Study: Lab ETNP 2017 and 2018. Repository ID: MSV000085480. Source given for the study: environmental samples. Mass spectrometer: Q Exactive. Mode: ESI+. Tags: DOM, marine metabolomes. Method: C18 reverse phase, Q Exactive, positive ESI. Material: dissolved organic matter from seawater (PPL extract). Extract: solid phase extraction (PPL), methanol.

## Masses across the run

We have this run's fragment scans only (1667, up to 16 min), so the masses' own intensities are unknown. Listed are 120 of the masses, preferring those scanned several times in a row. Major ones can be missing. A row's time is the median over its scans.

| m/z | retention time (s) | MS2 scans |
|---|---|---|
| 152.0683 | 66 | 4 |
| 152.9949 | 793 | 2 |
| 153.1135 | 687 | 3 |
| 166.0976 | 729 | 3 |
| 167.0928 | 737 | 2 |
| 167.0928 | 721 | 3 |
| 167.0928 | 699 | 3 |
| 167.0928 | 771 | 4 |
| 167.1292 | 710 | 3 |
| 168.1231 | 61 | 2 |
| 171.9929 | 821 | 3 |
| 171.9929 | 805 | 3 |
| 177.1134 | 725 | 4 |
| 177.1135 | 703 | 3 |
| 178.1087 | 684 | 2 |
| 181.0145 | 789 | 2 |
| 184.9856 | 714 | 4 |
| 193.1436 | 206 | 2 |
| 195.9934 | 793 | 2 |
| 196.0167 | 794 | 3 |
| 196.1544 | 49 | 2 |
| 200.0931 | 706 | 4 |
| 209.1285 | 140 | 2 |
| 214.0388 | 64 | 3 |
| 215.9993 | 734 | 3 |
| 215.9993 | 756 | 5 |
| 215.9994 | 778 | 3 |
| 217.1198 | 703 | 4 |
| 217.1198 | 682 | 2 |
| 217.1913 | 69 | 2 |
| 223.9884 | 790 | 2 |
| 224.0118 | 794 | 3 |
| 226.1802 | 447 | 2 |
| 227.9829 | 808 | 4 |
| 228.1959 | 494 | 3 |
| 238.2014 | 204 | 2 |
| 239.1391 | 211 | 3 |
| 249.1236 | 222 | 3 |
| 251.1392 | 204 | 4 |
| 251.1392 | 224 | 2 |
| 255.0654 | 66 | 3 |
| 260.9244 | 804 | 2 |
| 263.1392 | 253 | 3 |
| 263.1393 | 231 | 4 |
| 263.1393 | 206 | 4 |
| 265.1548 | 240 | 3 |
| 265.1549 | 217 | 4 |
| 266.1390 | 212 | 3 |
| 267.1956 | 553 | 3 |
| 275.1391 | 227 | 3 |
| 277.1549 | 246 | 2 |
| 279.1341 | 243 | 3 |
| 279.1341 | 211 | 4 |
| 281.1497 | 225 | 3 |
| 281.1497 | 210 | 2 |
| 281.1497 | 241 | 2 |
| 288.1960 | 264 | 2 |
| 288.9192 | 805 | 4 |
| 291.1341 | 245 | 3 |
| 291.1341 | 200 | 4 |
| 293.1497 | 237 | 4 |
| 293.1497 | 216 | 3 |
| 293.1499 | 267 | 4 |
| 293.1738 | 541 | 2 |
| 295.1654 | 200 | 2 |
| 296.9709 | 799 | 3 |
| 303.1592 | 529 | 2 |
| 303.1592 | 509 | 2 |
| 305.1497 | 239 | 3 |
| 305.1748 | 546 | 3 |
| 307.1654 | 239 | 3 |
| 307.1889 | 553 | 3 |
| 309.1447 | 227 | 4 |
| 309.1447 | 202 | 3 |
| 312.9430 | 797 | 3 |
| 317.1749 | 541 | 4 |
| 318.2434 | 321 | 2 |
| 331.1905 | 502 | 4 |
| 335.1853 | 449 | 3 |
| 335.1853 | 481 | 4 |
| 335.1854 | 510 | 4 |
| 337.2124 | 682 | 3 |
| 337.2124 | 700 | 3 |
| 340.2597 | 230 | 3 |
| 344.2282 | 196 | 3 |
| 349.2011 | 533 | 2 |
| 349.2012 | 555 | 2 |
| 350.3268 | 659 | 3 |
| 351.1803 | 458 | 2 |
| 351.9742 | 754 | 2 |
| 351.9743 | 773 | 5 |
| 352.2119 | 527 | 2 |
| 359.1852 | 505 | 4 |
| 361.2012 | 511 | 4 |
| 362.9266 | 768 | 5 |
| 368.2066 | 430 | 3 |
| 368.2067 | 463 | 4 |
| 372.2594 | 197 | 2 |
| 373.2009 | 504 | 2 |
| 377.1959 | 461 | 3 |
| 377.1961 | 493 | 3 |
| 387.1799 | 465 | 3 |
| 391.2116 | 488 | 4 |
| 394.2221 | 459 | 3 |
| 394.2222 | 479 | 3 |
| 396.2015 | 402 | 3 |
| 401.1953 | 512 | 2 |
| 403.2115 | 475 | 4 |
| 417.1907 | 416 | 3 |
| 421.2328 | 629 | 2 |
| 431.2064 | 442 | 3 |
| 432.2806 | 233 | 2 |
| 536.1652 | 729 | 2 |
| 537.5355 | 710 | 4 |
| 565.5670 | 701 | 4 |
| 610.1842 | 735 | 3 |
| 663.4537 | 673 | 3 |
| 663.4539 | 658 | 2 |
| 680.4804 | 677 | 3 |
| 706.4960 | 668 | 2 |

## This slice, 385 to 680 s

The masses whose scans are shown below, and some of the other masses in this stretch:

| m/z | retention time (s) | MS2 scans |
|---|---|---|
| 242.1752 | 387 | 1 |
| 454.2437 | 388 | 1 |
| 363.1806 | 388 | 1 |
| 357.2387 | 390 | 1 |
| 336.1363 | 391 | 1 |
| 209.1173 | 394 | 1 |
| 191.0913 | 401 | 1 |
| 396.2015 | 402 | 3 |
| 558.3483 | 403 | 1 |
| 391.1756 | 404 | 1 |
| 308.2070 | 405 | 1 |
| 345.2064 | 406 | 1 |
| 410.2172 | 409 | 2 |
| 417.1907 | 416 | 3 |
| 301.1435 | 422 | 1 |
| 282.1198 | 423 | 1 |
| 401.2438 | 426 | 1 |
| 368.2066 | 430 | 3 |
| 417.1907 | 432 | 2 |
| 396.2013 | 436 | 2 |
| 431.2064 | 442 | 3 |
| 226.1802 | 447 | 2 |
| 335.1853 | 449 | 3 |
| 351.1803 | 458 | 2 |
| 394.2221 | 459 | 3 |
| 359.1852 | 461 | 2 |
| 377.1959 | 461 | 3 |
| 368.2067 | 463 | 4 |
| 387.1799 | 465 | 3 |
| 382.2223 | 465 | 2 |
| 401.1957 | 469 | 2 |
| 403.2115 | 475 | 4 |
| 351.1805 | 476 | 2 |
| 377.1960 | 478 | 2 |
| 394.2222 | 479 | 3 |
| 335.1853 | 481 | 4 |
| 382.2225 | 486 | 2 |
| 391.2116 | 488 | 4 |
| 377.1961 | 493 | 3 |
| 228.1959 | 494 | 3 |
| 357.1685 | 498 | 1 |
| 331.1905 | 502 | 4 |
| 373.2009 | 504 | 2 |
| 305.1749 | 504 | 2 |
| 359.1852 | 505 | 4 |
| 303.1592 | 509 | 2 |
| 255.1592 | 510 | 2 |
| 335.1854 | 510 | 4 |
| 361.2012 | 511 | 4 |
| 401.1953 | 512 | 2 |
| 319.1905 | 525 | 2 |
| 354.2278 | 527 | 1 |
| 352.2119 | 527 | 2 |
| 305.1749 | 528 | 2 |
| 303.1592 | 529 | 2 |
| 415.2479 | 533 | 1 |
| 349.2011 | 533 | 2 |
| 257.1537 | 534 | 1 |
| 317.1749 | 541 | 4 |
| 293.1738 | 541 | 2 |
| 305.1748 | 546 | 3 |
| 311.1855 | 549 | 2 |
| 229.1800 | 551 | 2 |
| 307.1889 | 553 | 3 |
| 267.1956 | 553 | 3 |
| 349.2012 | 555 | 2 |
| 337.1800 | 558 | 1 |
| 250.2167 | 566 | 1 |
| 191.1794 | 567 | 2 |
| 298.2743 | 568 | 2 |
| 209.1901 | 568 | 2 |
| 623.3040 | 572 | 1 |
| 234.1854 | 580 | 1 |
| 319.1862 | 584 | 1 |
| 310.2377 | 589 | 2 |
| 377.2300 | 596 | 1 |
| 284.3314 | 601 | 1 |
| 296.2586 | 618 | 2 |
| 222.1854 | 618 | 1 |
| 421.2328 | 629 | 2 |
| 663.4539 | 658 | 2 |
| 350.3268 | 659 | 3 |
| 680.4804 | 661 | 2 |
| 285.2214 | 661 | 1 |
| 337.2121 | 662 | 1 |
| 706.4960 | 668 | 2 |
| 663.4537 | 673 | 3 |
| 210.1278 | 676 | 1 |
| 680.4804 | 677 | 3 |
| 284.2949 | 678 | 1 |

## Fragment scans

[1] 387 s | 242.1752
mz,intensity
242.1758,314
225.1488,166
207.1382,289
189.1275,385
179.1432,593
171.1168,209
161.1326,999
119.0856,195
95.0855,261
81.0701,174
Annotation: Composition C13H24NO3+; not identified further.
Annotated peaks:
  242.1758 C13H24NO3+ precursor
  225.1488 C13H21O3+ loss of NH3
  207.1382 C13H19O2+ loss of H2O + NH3
  189.1275 C13H17O+ loss of 2 H2O + NH3
  179.1432 C12H19O+ loss of CH5NO2
  171.1168 C13H15+
  161.1326 C12H17+
  119.0856 C9H11+
  95.0855 C7H11+
  81.0701 C6H9+

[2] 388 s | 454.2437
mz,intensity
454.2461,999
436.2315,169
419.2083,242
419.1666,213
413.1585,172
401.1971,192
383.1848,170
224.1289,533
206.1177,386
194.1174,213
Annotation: Composition C23H36NO8+; not identified further.
Annotated peaks:
  454.2461 C23H36NO8+ precursor
  401.1971 C23H29O6+ loss of 2 H2O + NH3
  383.1848 C23H27O5+
  224.1289 C12H18NO3+
  206.1177 C12H16NO2+
  194.1174 C11H16NO2+

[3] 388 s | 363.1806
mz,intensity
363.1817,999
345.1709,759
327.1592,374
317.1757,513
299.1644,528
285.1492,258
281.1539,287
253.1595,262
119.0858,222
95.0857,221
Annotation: Ion C20H27O6+, likely [M+H]+ of C20H26O6; structure open.
Annotated peaks:
  363.1817 C20H27O6+ precursor
  345.1709 C20H25O5+ loss of H2O
  327.1592 C20H23O4+ loss of 2 H2O
  317.1757 C19H25O4+ loss of CH2O2
  299.1644 C19H23O3+ loss of CH2O2 + H2O
  285.1492 C18H21O3+ loss of C2H6O3
  281.1539 C19H21O2+
  253.1595 C18H21O+
  119.0858 C9H11+
  95.0857 C7H11+

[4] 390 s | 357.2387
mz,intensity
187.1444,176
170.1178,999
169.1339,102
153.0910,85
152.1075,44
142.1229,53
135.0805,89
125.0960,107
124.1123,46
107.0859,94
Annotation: Ion C18H33N2O5+, likely [M+H]+ of C18H32N2O5; structure open.
Annotated peaks:
  187.1444 C9H19N2O2+
  170.1178 C9H16NO2+
  169.1339 C9H17N2O+
  153.0910 C9H13O2+
  152.1075 C9H14NO+
  142.1229 C8H16NO+
  135.0805 C9H11O+
  125.0960 C8H13O+
  124.1123 C8H14N+
  107.0859 C8H11+
Possible structures for C18H32N2O5 [M+H]+ (probability):
  NC(=O)CCCCCCCC(=O)NC(=O)CCCCCCCC(=O)O (in silico): 19%
  none of these: 81%

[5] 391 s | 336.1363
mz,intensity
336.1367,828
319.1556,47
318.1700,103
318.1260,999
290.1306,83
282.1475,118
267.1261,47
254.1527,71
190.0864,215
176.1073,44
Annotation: Ion C18H23ClNO3+, likely [M+H]+ of C18H22ClNO3; structure open.
Annotated peaks:
  336.1367 C18H23ClNO3+ precursor
  318.1260 C18H21ClNO2+ loss of H2O
  290.1306 C17H21ClNO+ loss of CH2O2
  190.0864 C11H12NO2+
  176.1073 C11H14NO+

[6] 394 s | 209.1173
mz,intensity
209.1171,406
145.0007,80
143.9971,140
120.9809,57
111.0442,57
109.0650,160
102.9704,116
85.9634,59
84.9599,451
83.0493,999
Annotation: Composition C12H17O3+; not identified further.
Annotated peaks:
  209.1171 C12H17O3+ precursor
  111.0442 C6H7O2+ loss of C6H10O
  109.0650 C7H9O+
  83.0493 C5H7O+

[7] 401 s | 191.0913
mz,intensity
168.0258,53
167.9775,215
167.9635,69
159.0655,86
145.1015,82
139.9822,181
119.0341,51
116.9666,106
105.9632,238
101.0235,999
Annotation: Ion C8H15O5+, likely [M+H]+ of C8H14O5; structure open.
Annotated peaks:
  159.0655 C7H11O4+ loss of CH4O
  119.0341 C4H7O4+ loss of C4H8O
  101.0235 C4H5O3+ loss of C4H10O2
Possible structures for C8H14O5 [M+H]+ (probability):
  4-(3-methoxypropoxy)-4-oxobutanoic acid, COCCCOC(=O)CCC(=O)O: 49%
  4-(2-methoxypropoxy)-4-oxobutanoic acid, COC(C)COC(=O)CCC(=O)O: 7%
  4-(4-hydroxybutoxy)-4-oxobutanoic acid, O=C(O)CCC(=O)OCCCCO: 6%
  none of these: 38%

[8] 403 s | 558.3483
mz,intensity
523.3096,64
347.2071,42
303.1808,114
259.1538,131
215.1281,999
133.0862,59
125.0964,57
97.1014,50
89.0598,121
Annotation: Ion C25H52NO12+, likely [M+NH4]+ of C25H48O12; structure open.
Annotated peaks:
  303.1808 C15H27O6+
  259.1538 C13H23O5+
  215.1281 C11H19O4+
  133.0862 C6H13O3+
  125.0964 C8H13O+
  97.1014 C7H13+
  89.0598 C4H9O2+
Possible structures for C25H48O12 [M+NH4]+ (probability):
  O=C(O)CCCCCCCC(=O)OCCOCCOCCOCCOCCOCCOCCOCCO (in silico): 13%
  O=C(CCCCCCCC(=O)OCCOCCOCCOCCO)OCCOCCOCCOCCO (in silico): 9%
  none of these: 78%

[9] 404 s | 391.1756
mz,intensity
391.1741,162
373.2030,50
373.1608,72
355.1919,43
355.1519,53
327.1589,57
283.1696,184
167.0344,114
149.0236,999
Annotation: Ion C21H27O7+, likely [M+H]+ of C21H26O7; structure open.
Annotated peaks:
  391.1741 C21H27O7+ precursor
  327.1589 C20H23O4+ loss of CH2O2 + H2O
  283.1696 C19H23O2+
  167.0344 C8H7O4+
  149.0236 C8H5O3+

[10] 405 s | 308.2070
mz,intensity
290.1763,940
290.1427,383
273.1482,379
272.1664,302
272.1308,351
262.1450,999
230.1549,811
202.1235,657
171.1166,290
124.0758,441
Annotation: Ion formula probably C14H30NO6+. The call may need more than this one scan.

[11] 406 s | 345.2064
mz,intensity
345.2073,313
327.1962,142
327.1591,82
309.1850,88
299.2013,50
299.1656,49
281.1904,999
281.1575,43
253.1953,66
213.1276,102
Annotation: Composition C21H29O4+; not identified further.
Annotated peaks:
  345.2073 C21H29O4+ precursor
  327.1962 C21H27O3+ loss of H2O
  309.1850 C21H25O2+ loss of 2 H2O
  299.2013 C20H27O2+ loss of CH2O2
  281.1904 C20H25O+ loss of CH2O2 + H2O
  253.1953 C19H25+ loss of C2H4O4
  213.1276 C15H17O+

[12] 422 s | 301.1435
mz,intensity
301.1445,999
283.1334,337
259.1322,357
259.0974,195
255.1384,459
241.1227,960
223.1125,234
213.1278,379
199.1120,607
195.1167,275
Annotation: Composition C18H21O4+; not identified further.
Annotated peaks:
  301.1445 C18H21O4+ precursor
  283.1334 C18H19O3+ loss of H2O
  259.1322 C16H19O3+ loss of C2H2O
  259.0974 C15H15O4+ loss of C3H6
  255.1384 C17H19O2+ loss of CH2O2
  241.1227 C16H17O2+ loss of C2H4O2
  223.1125 C16H15O+ loss of C2H6O3
  213.1278 C15H17O+ loss of C3H4O3
  199.1120 C14H15O+
  195.1167 C15H15+

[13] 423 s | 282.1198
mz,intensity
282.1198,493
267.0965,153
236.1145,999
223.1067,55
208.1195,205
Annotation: Ion C11H16N5O4+, likely [M+H]+ of C11H15N5O4; structure open.
Annotated peaks:
  282.1198 C11H16N5O4+ precursor
  267.0965 C10H13N5O4+•
  236.1145 C10H14N5O2+ loss of CH2O2
  208.1195 C9H14N5O+ loss of C2H2O3

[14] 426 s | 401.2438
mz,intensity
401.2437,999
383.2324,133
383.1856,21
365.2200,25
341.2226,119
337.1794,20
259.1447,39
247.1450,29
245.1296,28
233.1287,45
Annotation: Ion C23H33N2O4+; neutral C23H32N2O4, RDBE 9; structure open.
Annotated peaks:
  401.2437 C23H33N2O4+ precursor
  383.2324 C23H31N2O3+ loss of H2O
  341.2226 C21H29N2O2+ loss of C2H4O2
  337.1794 C22H25O3+
  259.1447 C15H19N2O2+
  247.1450 C14H19N2O2+
  245.1296 C14H17N2O2+
  233.1287 C13H17N2O2+

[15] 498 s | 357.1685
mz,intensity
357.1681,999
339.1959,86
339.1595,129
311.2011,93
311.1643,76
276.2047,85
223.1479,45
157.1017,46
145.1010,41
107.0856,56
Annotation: Composition C21H25O5+; not identified further. May be an in-source fragment.
Annotated peaks:
  357.1681 C21H25O5+ precursor
  339.1595 C21H23O4+ loss of H2O
  311.1643 C20H23O3+ loss of CH2O2
  223.1479 C17H19+
  157.1017 C12H13+
  145.1010 C11H13+
  107.0856 C8H11+

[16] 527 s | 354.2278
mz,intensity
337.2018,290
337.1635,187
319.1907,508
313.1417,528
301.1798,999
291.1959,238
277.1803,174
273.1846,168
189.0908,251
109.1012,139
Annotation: Ion C19H32NO5+, likely [M+NH4]+ of C19H28O5; structure open.
Annotated peaks:
  337.2018 C19H29O5+ loss of NH3
  319.1907 C19H27O4+ loss of H2O + NH3
  301.1798 C19H25O3+ loss of 2 H2O + NH3
  291.1959 C18H27O3+ loss of CH5NO2
  277.1803 C17H25O3+ loss of C2H7NO2
  273.1846 C18H25O2+
  189.0908 C12H13O2+
  109.1012 C8H13+

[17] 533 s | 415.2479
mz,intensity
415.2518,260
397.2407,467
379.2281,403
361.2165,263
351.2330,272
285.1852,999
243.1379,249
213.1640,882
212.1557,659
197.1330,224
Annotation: Composition C25H35O5+; not identified further.
Annotated peaks:
  415.2518 C25H35O5+ precursor
  379.2281 C25H31O3+ loss of 2 H2O
  361.2165 C25H29O2+ loss of 3 H2O
  351.2330 C24H31O2+ loss of CH2O2 + H2O
  285.1852 C19H25O2+
  243.1379 C16H19O2+
  213.1640 C16H21+
  212.1557 C16H20+•
  197.1330 C15H17+

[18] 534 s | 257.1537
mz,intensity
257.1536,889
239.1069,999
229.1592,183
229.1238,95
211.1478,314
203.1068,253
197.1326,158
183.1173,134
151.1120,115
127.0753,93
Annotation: Composition C17H21O2+; not identified further.
Annotated peaks:
  257.1536 C17H21O2+ precursor
  229.1592 C16H21O+ loss of CO
  211.1478 C16H19+ loss of CH2O2
  203.1068 C13H15O2+ loss of C4H6
  197.1326 C15H17+ loss of C2H4O2
  183.1173 C14H15+ loss of C3H6O2
  151.1120 C10H15O+
  127.0753 C7H11O2+
Possible structures for C17H22O3 [M+H-H2O]+ (probability):
  Podocarpic acid, CC1(C(=O)O)CCCC2(C)c3cc(O)ccc3CCC12: 22%
  none of these: 78%

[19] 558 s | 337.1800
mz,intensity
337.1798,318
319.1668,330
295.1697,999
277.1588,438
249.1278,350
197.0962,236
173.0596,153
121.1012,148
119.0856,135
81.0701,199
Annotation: Ion formula probably C22H25O3+.
Annotated peaks:
  337.1798 C22H25O3+ precursor
  295.1697 C20H23O2+ loss of C2H2O
  277.1588 C20H21O+ loss of C2H4O2
  249.1278 C18H17O+ loss of C4H8O2
  197.0962 C14H13O+
  173.0596 C11H9O2+
  121.1012 C9H13+
  119.0856 C9H11+
  81.0701 C6H9+

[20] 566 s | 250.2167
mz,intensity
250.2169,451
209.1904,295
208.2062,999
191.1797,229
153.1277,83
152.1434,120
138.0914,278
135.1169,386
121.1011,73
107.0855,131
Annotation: Composition C16H28NO+; not identified further.
Annotated peaks:
  250.2169 C16H28NO+ precursor
  209.1904 C14H25O+ loss of C2H3N
  208.2062 C14H26N+ loss of C2H2O
  191.1797 C14H23+ loss of C2H5NO
  153.1277 C10H17O+ loss of C6H11N
  152.1434 C10H18N+ loss of C6H10O
  138.0914 C8H12NO+
  135.1169 C10H15+
  121.1011 C9H13+
  107.0855 C8H11+

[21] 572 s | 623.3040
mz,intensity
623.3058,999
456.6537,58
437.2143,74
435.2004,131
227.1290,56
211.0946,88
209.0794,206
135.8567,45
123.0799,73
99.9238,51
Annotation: Ion C30H48NaO12+, likely [M+Na]+ of C30H48O12; structure open.
Annotated peaks:
  623.3058 C30H48NaO12+ precursor
  437.2143 C21H34NaO8+
  435.2004 C21H32NaO8+
  211.0946 C9H16NaO4+
  209.0794 C9H14NaO4+
  123.0799 C8H11O+

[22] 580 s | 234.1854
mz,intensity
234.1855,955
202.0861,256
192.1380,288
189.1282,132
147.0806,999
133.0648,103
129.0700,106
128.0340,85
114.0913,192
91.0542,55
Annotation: Composition C15H24NO+; not identified further.
Annotated peaks:
  234.1855 C15H24NO+ precursor
  192.1380 C12H18NO+ loss of C3H6
  189.1282 C13H17O+ loss of C2H7N
  147.0806 C10H11O+ loss of C5H13N
  133.0648 C9H9O+
  114.0913 C6H12NO+
  91.0542 C7H7+

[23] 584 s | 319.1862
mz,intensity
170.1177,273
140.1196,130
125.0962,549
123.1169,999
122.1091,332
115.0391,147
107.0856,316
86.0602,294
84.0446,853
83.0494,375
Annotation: Ion C14H27N2O6+, likely [M+NH4]+ of C14H23NO6; structure open. Likely class: Fatty Acyls. This ion alone may not settle the call.
Annotated peaks:
  170.1177 C9H16NO2+
  125.0962 C8H13O+
  123.1169 C9H15+
  115.0391 C5H7O3+
  107.0856 C8H11+
  86.0602 C4H8NO+
  84.0446 C4H6NO+
  83.0494 C5H7O+

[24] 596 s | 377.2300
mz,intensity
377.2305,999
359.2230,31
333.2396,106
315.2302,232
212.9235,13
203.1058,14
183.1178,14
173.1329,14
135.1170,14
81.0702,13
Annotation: Ion C20H34NaO5+, likely [M+Na]+ of C20H34O5; structure open.
Annotated peaks:
  377.2305 C20H34NaO5+ precursor
  333.2396 C19H34NaO3+ loss of CO2
  315.2302 C19H32NaO2+ loss of CH2O3
  183.1178 C14H15+
  173.1329 C13H17+
  135.1170 C10H15+
  81.0702 C6H9+

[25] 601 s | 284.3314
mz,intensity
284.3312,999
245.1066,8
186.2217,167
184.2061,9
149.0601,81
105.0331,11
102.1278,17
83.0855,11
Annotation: Composition C19H42N+; not identified further. Likely class: Organonitrogen compounds.
Annotated peaks:
  284.3312 C19H42N+ precursor
  186.2217 C12H28N+ loss of C7H14
  184.2061 C12H26N+
  102.1278 C6H16N+
  83.0855 C6H11+

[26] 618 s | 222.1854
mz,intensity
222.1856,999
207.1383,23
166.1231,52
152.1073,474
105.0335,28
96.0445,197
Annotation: Ion C14H24NO+, likely [M+H]+ of C14H23NO; structure open.
Annotated peaks:
  222.1856 C14H24NO+ precursor
  166.1231 C10H16NO+ loss of C4H8
  152.1073 C9H14NO+ loss of C5H10
  105.0335 C7H5O+
  96.0445 C5H6NO+

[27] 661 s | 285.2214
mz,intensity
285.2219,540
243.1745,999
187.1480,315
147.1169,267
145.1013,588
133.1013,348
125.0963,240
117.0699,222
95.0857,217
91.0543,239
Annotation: Composition C20H29O+; not identified further. Likely class: Prenol lipids.
Annotated peaks:
  285.2219 C20H29O+ precursor
  243.1745 C17H23O+ loss of C3H6
  187.1480 C14H19+ loss of C6H10O
  147.1169 C11H15+
  145.1013 C11H13+
  133.1013 C10H13+
  125.0963 C8H13O+
  117.0699 C9H9+
  95.0857 C7H11+
  91.0543 C7H7+

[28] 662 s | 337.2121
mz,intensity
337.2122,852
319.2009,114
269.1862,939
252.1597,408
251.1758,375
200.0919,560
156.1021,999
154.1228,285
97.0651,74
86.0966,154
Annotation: Ion C18H29N2O4+, likely [M+H]+ of C18H28N2O4; structure open.
Annotated peaks:
  337.2122 C18H29N2O4+ precursor
  319.2009 C18H27N2O3+ loss of H2O
  269.1862 C14H25N2O3+ loss of C4H4O
  252.1597 C14H22NO3+ loss of C4H7NO
  251.1758 C14H23N2O2+ loss of C4H6O2
  200.0919 C9H14NO4+
  156.1021 C8H14NO2+
  154.1228 C9H16NO+
  97.0651 C6H9O+
  86.0966 C5H12N+

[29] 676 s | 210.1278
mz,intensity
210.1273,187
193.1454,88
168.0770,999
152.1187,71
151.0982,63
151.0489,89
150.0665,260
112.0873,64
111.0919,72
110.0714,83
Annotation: No formula scored well. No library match.

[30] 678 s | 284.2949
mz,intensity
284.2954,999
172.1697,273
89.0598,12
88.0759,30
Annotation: Ion C18H38NO+, likely [M+H]+ of C18H37NO; structure open. Likely class: Fatty Acyls.
Annotated peaks:
  284.2954 C18H38NO+ precursor
  172.1697 C10H22NO+
  88.0759 C4H10NO+

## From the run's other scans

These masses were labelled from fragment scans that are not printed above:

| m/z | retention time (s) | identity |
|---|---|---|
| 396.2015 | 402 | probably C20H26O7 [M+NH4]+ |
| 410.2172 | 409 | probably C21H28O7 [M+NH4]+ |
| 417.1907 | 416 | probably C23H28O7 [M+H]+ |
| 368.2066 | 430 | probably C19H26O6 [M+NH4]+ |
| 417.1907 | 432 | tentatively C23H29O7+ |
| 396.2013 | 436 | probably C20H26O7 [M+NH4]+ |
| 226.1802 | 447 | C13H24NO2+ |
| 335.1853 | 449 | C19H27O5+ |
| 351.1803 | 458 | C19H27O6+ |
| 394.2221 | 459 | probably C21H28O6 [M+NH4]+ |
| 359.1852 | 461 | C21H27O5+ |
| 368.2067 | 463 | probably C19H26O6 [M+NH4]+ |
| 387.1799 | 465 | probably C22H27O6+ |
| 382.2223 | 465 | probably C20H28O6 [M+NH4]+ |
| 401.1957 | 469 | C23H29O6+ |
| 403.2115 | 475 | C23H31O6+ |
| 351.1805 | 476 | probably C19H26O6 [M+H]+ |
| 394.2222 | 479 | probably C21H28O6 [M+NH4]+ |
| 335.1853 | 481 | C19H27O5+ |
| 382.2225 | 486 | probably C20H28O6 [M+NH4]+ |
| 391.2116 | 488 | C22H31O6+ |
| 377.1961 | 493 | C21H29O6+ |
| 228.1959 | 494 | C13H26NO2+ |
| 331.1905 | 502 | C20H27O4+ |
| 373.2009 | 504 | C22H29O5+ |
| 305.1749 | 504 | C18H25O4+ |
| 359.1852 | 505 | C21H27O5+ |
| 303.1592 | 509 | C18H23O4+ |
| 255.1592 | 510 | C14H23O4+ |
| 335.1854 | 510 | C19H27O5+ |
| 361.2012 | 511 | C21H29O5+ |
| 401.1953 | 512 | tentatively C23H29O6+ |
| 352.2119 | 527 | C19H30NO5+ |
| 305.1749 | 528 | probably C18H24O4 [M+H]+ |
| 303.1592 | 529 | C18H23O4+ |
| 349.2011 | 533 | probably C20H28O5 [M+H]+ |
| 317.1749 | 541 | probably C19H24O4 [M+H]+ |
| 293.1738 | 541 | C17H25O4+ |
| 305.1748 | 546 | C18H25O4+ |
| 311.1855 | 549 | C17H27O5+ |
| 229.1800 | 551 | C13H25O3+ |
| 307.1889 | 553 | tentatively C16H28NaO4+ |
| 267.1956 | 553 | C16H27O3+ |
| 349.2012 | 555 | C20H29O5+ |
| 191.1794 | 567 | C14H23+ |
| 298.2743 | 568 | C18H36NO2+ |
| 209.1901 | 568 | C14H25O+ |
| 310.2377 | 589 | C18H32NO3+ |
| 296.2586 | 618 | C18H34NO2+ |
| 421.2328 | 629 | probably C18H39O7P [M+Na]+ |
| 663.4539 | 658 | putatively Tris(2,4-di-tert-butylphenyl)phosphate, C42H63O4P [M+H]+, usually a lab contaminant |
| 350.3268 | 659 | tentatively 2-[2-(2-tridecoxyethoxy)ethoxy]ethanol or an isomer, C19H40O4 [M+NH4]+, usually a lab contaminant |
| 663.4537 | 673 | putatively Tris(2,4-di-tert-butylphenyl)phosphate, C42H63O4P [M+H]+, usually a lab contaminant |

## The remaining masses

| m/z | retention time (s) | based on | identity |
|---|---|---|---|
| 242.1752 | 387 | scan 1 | C13H24NO3+ |
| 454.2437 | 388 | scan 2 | C23H36NO8+ |
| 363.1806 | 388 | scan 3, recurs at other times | probably C20H26O6 [M+H]+ (perhaps background, or a peak's tail) |
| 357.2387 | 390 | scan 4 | probably C18H32N2O5 [M+H]+ |
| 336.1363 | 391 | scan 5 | probably C18H22ClNO3 [M+H]+ |
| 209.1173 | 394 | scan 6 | C12H17O3+ |
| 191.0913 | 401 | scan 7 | probably C8H14O5 [M+H]+ |
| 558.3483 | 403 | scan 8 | probably C25H48O12 [M+NH4]+ |
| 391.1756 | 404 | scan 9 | probably C21H26O7 [M+H]+ |
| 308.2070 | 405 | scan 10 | tentatively C14H30NO6+ |
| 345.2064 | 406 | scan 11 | C21H29O4+ |
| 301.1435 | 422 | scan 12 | C18H21O4+ |
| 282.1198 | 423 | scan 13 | probably C11H15N5O4 [M+H]+ |
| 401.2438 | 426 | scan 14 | C23H33N2O4+ |
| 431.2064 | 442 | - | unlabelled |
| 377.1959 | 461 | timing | probably [M+H]+ of the molecule that gives 394.2221 (C21H28O6) |
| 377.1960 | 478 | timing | probably [M+H]+ of the molecule that gives 394.2222 (C21H28O6) |
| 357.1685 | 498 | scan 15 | probably C21H25O5+ |
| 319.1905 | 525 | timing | probably [M+H-H2O]+ of the molecule that gives 354.2278 (C19H28O5) |
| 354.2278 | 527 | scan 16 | probably C19H28O5 [M+NH4]+ |
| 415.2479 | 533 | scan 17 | C25H35O5+ |
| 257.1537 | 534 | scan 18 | C17H21O2+ |
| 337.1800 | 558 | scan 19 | tentatively C22H25O3+ |
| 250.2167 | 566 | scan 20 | C16H28NO+ |
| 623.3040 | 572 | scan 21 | probably C30H48O12 [M+Na]+ |
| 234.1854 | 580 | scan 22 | C15H24NO+ |
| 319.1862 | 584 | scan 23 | probably C14H23NO6 [M+NH4]+ |
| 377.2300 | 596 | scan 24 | probably C20H34O5 [M+Na]+ |
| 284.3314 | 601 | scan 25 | C19H42N+ |
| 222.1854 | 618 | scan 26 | probably C14H23NO [M+H]+ |
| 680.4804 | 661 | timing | probably [M+NH4]+ of the molecule that gives 663.4539 (putatively Tris(2,4-di-tert-butylphenyl)phosphate), usually a lab contaminant |
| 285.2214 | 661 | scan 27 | C20H29O+ |
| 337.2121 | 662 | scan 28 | probably C18H28N2O4 [M+H]+ |
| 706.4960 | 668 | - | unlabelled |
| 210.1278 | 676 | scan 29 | unlabelled |
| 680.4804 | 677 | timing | probably [M+NH4]+ of the molecule that gives 663.4537 (putatively Tris(2,4-di-tert-butylphenyl)phosphate), usually a lab contaminant |
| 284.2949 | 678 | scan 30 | probably C18H37NO [M+H]+ |

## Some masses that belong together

- At 459 s, 2 masses probably come from one molecule, C21H28O6: 394.2221 [M+NH4]+ and 377.1959 [M+H]+.
- At 479 s, 2 masses probably come from one molecule, C21H28O6: 394.2222 [M+NH4]+ and 377.1960 [M+H]+.
- At 527 s, 2 masses probably come from one molecule, C19H28O5: 354.2278 [M+NH4]+ and 319.1905 [M+H-H2O]+.
- At 658 s, 2 masses probably come from one molecule, putatively Tris(2,4-di-tert-butylphenyl)phosphate (C42H63O4P), usually a lab contaminant: 663.4539 [M+H]+ and 680.4804 [M+NH4]+.
- At 673 s, 2 masses probably come from one molecule, putatively Tris(2,4-di-tert-butylphenyl)phosphate (C42H63O4P), usually a lab contaminant: 663.4537 [M+H]+ and 680.4804 [M+NH4]+.